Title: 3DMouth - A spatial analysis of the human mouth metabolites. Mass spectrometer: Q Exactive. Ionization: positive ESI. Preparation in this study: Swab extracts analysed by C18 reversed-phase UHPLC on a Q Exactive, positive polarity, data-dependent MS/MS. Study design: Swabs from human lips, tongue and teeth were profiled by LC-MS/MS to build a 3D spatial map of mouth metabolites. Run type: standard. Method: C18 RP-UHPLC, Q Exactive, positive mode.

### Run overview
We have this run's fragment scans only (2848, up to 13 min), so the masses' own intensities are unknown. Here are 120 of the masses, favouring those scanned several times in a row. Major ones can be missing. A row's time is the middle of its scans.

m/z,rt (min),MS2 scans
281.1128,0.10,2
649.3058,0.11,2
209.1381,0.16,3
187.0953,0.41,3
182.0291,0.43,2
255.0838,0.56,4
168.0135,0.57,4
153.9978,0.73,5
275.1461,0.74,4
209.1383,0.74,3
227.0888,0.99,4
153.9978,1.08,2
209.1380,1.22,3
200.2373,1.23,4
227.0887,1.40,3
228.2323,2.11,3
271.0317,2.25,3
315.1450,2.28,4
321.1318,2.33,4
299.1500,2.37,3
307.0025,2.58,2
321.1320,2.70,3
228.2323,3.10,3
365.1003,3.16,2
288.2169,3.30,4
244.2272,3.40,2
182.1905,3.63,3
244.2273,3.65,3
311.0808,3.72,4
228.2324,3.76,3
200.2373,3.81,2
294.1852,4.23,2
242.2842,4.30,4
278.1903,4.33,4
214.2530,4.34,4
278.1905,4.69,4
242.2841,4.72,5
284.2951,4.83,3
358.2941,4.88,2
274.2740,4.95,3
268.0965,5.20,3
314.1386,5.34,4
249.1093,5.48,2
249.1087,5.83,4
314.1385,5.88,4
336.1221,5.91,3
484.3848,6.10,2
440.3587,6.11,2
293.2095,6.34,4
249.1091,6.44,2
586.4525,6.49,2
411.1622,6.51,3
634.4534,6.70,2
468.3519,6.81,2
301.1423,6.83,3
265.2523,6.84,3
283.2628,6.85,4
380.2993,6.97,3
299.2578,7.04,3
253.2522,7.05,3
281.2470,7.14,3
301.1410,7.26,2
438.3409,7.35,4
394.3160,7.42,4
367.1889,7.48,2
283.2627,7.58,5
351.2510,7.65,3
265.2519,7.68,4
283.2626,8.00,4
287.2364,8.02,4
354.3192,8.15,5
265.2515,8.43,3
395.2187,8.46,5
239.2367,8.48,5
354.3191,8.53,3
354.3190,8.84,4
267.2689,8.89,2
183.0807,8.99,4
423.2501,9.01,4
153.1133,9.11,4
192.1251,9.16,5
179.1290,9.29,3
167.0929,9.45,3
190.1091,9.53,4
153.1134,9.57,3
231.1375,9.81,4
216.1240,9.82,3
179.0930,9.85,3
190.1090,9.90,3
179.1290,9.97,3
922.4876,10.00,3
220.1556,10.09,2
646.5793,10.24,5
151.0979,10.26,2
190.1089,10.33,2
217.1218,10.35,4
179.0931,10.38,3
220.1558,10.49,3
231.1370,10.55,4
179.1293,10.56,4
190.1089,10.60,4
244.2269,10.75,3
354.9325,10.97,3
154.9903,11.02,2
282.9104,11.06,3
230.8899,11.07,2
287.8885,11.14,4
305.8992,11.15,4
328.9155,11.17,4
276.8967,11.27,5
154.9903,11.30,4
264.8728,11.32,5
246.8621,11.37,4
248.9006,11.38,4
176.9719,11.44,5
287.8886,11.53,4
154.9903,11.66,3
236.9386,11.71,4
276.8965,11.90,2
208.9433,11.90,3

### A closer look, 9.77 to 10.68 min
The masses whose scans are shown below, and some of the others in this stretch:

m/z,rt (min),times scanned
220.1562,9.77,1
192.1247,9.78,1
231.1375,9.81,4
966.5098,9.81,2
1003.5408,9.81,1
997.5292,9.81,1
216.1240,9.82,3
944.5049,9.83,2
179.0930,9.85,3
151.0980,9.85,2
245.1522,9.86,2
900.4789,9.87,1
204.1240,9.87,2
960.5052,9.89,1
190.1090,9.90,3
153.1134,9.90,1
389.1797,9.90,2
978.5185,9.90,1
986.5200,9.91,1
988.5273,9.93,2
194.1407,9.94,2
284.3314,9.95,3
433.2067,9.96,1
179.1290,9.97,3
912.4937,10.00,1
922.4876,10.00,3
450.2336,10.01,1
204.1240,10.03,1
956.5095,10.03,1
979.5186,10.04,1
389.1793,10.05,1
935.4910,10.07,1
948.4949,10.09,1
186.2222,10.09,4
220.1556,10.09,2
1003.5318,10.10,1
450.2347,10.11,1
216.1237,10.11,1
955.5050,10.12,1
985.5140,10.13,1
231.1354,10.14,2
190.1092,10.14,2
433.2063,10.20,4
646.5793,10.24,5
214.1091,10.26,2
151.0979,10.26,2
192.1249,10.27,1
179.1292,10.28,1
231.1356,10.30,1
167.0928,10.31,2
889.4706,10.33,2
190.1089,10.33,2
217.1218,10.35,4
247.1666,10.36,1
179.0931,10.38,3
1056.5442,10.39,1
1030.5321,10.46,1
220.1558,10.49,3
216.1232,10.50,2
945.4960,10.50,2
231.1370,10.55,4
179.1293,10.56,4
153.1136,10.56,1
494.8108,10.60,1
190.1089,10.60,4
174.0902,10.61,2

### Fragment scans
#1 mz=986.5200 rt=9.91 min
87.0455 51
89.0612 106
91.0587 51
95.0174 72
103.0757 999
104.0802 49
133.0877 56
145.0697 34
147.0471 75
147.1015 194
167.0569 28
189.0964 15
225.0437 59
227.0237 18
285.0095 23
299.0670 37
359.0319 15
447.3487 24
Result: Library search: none. No confident formula. Small ions: 89.0612 C4H9O2+, 87.0455 C4H7O2+.

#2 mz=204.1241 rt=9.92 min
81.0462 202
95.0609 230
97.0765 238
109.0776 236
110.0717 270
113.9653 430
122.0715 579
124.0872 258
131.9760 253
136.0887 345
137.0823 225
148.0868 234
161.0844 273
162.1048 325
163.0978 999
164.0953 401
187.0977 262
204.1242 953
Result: The ion is C10H14N5+. This scan alone may not settle the call. (p = 0.98)

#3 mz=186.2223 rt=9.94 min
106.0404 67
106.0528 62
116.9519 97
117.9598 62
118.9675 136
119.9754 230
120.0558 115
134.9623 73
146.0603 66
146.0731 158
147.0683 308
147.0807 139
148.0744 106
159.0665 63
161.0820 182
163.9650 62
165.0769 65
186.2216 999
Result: Best ion formula, uncertain: C12H28N+. Possibly formed in the source. Much of the strong signal is not assigned to this ion.

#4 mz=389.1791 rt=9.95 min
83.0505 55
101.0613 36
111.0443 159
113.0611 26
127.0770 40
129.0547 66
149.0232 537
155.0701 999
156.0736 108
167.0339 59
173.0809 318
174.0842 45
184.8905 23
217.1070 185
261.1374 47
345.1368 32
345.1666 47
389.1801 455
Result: Tentatively 1,4,7,14,17-pentaoxacyclotricosane-8,13,18,23-tetrone, O=C1CCCCC(=O)OCCOC(=O)CCCCC(=O)OCCOCCO1 (C18H28O9, [M+H]+). (p = 0.65).
Possible structures for C18H28O9 [M+H]+ (probability):
1,4,7,14,17-pentaoxacyclotricosane-8,13,18,23-tetrone, O=C1CCCCC(=O)OCCOC(=O)CCCCC(=O)OCCOCCO1, p=65%
not listed, p=35%

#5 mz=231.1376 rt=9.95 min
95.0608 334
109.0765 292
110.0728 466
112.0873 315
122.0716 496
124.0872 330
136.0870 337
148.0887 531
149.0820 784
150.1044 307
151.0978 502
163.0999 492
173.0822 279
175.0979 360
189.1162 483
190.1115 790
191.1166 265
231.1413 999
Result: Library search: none. No confident formula. Small ions: 109.0765 C6H9N2+, 95.0608 C5H7N2+.

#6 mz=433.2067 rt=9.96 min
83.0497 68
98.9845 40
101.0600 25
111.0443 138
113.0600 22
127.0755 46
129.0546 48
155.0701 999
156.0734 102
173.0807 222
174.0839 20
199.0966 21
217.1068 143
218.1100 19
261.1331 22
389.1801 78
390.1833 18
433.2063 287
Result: Tentatively 1,4,7,14,17,20-hexaoxacyclohexacosane-8,13,21,26-tetrone, O=C1CCCCC(=O)OCCOCCOC(=O)CCCCC(=O)OCCOCCO1 (C20H32O10, [M+H]+). (p = 0.67). Class: Carboxylic acids and derivatives.
Possible structures for C20H32O10 [M+H]+ (probability):
1,4,7,14,17,20-hexaoxacyclohexacosane-8,13,21,26-tetrone, O=C1CCCCC(=O)OCCOCCOC(=O)CCCCC(=O)OCCOCCO1, p=67%
not listed, p=33%

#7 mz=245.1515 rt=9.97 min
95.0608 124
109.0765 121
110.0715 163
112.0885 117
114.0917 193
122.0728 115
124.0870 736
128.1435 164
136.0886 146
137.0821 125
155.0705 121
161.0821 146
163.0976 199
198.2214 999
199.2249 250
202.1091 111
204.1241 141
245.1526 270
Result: Best ion formula, uncertain: C12H17N6+. Another ion of the same compound would help confirm this. (p = 0.88)

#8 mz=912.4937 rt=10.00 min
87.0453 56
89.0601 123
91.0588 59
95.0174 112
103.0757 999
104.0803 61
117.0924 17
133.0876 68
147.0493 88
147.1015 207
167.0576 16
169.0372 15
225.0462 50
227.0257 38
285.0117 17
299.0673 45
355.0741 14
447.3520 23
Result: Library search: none. No confident formula. Small ions: 89.0601 C4H9O2+, 87.0453 C4H7O2+.

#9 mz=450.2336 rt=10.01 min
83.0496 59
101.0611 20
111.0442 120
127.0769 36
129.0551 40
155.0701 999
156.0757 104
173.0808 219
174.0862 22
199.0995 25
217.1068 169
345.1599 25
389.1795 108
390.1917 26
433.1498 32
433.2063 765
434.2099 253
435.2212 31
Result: Likely 1,4,7,14,17,20-hexaoxacyclohexacosane-8,13,21,26-tetrone, O=C1CCCCC(=O)OCCOCCOC(=O)CCCCC(=O)OCCOCCO1 (C20H32O10, [M+NH4]+). (p = 0.74). Class: Carboxylic acids and derivatives.
Possible structures for C20H32O10 [M+NH4]+ (probability):
1,4,7,14,17,20-hexaoxacyclohexacosane-8,13,21,26-tetrone, O=C1CCCCC(=O)OCCOCCOC(=O)CCCCC(=O)OCCOCCO1, p=74%
not listed, p=26%

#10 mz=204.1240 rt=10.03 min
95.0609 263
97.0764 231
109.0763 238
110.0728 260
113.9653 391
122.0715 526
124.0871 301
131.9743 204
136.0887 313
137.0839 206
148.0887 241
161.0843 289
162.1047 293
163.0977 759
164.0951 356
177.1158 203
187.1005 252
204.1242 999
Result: The ion is C10H14N5+. This scan alone may not settle the call. (p = 0.98)

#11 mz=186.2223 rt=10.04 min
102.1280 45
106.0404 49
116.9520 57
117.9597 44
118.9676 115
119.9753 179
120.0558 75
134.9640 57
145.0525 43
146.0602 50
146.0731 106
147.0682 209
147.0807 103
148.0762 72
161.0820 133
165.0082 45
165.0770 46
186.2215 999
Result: Best ion formula, uncertain: C12H28N+. Possibly formed in the source.

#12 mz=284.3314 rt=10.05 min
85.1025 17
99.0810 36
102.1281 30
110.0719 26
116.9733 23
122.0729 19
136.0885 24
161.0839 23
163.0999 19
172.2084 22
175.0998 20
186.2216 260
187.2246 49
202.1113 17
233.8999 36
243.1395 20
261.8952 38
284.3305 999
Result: Best ion formula, uncertain: C19H42N+. This scan alone may not settle the call. (p = 0.81)

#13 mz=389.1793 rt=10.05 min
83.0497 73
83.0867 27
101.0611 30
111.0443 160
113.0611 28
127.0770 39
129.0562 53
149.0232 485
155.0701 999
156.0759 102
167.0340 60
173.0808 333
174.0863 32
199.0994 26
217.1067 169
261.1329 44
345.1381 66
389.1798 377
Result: Tentatively 1,4,7,14,17-pentaoxacyclotricosane-8,13,18,23-tetrone, O=C1CCCCC(=O)OCCOC(=O)CCCCC(=O)OCCOCCO1 (C18H28O9, [M+H]+). (p = 0.65).
Possible structures for C18H28O9 [M+H]+ (probability):
1,4,7,14,17-pentaoxacyclotricosane-8,13,18,23-tetrone, O=C1CCCCC(=O)OCCOC(=O)CCCCC(=O)OCCOCCO1, p=65%
not listed, p=35%

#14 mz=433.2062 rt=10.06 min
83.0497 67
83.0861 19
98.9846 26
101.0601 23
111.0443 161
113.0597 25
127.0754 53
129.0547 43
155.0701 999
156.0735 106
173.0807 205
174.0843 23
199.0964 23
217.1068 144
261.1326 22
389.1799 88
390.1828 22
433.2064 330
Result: Tentatively 1,4,7,14,17,20-hexaoxacyclohexacosane-8,13,21,26-tetrone, O=C1CCCCC(=O)OCCOCCOC(=O)CCCCC(=O)OCCOCCO1 (C20H32O10, [M+H]+). (p = 0.67).
Possible structures for C20H32O10 [M+H]+ (probability):
1,4,7,14,17,20-hexaoxacyclohexacosane-8,13,21,26-tetrone, O=C1CCCCC(=O)OCCOCCOC(=O)CCCCC(=O)OCCOCCO1, p=67%
not listed, p=33%

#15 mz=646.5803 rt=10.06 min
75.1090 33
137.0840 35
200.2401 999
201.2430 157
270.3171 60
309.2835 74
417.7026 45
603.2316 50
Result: Best ion formula, uncertain: C41H76NO4+. This scan alone may not settle the call. Much of the strong signal is not assigned to this ion.

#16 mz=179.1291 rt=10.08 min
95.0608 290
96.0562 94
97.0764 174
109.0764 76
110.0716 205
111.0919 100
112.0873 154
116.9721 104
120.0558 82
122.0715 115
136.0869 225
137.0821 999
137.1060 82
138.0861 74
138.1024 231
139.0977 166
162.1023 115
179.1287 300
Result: The ion is C9H15N4+. This scan alone may not settle the call. (p = 0.97)

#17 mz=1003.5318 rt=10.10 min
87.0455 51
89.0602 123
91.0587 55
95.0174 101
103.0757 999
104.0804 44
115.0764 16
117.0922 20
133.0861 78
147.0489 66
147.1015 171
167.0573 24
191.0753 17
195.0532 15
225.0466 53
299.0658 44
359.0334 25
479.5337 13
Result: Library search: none. No confident formula. Small ions: 89.0602 C4H9O2+, 87.0455 C4H7O2+.

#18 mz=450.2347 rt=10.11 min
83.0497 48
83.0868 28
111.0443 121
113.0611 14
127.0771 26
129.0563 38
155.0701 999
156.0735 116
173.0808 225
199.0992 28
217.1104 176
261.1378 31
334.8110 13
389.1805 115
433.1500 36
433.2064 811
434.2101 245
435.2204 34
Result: Likely 1,4,7,14,17,20-hexaoxacyclohexacosane-8,13,21,26-tetrone, O=C1CCCCC(=O)OCCOCCOC(=O)CCCCC(=O)OCCOCCO1 (C20H32O10, [M+NH4]+). (p = 0.74). Class: Carboxylic acids and derivatives.
Possible structures for C20H32O10 [M+NH4]+ (probability):
1,4,7,14,17,20-hexaoxacyclohexacosane-8,13,21,26-tetrone, O=C1CCCCC(=O)OCCOCCOC(=O)CCCCC(=O)OCCOCCO1, p=74%
not listed, p=26%

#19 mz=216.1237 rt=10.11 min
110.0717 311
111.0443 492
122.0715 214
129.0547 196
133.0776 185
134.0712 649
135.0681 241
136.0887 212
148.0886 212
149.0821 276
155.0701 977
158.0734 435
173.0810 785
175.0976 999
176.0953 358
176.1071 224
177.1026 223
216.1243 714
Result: Best ion formula, uncertain: C9H15N5Na+. Another ion of the same compound would help confirm this. (p = 0.62)

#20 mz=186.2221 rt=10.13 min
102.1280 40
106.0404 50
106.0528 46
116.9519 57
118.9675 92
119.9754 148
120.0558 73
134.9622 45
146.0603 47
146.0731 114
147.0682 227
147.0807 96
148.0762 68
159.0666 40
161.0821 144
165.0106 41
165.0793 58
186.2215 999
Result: Best ion formula, uncertain: C12H28N+. Possibly formed in the source.

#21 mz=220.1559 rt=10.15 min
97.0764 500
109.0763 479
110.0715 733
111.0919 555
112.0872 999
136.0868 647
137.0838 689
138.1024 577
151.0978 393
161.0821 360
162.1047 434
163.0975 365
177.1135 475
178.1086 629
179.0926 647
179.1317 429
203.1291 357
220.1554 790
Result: Best ion formula, uncertain: C11H18N5+. (p = 0.52)

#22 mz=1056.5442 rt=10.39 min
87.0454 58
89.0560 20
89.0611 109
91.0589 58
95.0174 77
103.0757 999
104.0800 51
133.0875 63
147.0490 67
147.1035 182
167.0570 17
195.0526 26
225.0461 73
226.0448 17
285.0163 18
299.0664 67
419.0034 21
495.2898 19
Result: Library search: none. No confident formula. Small ions: 89.0611 C4H9O2+, 87.0454 C4H7O2+.

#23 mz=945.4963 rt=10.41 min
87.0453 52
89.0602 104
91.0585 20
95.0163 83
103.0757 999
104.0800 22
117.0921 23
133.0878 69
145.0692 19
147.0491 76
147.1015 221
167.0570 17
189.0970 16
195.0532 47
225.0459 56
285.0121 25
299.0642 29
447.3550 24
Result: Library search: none. No confident formula. Small ions: 89.0602 C4H9O2+, 87.0453 C4H7O2+.

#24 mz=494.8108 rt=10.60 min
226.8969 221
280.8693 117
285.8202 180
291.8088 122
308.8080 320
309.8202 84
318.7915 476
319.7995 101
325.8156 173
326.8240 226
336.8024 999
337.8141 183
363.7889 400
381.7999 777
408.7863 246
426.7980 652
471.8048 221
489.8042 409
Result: Reads as inorganic or metal-containing ion. (p = 0.80)

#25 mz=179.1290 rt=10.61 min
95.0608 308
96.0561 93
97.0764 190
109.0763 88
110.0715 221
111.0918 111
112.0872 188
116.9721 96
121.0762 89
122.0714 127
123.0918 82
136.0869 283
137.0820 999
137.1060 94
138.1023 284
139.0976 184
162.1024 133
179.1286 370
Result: The ion is C9H15N4+. This scan alone may not settle the call. (p = 0.97)

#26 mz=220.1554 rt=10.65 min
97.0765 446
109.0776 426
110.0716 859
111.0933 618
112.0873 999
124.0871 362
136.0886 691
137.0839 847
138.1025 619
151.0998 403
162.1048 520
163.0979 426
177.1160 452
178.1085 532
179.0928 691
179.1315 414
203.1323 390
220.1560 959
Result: Best ion formula, uncertain: C11H18N5+. (p = 0.52)

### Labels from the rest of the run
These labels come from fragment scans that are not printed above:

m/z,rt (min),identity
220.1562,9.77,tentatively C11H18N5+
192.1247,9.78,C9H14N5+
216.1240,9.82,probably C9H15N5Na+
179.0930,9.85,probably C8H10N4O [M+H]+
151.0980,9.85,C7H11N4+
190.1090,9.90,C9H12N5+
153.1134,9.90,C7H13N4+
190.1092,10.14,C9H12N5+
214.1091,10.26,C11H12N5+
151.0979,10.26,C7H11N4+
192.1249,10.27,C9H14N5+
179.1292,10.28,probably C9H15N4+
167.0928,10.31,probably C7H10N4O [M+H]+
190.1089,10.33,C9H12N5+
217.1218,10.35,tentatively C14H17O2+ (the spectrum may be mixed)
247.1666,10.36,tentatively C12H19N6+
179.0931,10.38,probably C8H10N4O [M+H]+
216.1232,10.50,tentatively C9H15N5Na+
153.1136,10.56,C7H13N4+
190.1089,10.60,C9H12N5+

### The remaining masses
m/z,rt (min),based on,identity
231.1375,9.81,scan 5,no label
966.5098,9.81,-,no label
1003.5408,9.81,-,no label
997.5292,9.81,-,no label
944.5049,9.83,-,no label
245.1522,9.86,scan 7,tentatively C12H17N6+
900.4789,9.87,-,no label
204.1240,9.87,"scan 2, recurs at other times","probably C10H14N5+ (perhaps background, or a peak's tail)"
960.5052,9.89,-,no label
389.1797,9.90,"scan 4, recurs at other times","tentatively 1,4,7,14,17-pentaoxacyclotricosane-8,13,18,23-tetrone, C18H28O9 [M+H]+, usually a lab contaminant (perhaps background, or a peak's tail)"
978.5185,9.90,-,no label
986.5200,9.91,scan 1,no label
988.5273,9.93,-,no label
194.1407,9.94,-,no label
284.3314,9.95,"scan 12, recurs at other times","tentatively C19H42N+ (perhaps background, or a peak's tail)"
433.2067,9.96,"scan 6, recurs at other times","tentatively 1,4,7,14,17,20-hexaoxacyclohexacosane-8,13,21,26-tetrone, C20H32O10 [M+H]+, usually a lab contaminant (perhaps background, or a peak's tail)"
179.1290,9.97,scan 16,probably C9H15N4+
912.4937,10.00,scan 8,no label
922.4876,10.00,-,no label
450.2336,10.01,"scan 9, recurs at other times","likely 1,4,7,14,17,20-hexaoxacyclohexacosane-8,13,21,26-tetrone, C20H32O10 [M+NH4]+, usually a lab contaminant (perhaps background, or a peak's tail)"
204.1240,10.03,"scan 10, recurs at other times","probably C10H14N5+ (perhaps background, or a peak's tail)"
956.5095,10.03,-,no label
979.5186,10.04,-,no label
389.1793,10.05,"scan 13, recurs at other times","tentatively 1,4,7,14,17-pentaoxacyclotricosane-8,13,18,23-tetrone, C18H28O9 [M+H]+, usually a lab contaminant (perhaps background, or a peak's tail)"
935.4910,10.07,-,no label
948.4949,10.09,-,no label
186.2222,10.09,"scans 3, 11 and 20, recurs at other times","tentatively C12H28N+ (the spectrum may be mixed) (perhaps background, or a peak's tail)"
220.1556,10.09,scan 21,tentatively C11H18N5+
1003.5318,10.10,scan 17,no label
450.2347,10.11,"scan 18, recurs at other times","likely 1,4,7,14,17,20-hexaoxacyclohexacosane-8,13,21,26-tetrone, C20H32O10 [M+NH4]+, usually a lab contaminant (perhaps background, or a peak's tail)"
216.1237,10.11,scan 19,tentatively C9H15N5Na+
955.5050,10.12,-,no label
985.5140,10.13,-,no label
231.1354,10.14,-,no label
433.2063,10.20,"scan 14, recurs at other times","tentatively 1,4,7,14,17,20-hexaoxacyclohexacosane-8,13,21,26-tetrone, C20H32O10 [M+H]+, usually a lab contaminant (perhaps background, or a peak's tail)"
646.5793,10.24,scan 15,tentatively C41H76NO4+ (the spectrum may be mixed)
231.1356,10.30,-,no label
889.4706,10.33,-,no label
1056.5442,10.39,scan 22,no label
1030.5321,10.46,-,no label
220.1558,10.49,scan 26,tentatively C11H18N5+
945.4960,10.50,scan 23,no label
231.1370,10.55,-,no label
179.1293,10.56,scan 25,probably C9H15N4+
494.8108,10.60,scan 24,probably an inorganic or metal-containing ion
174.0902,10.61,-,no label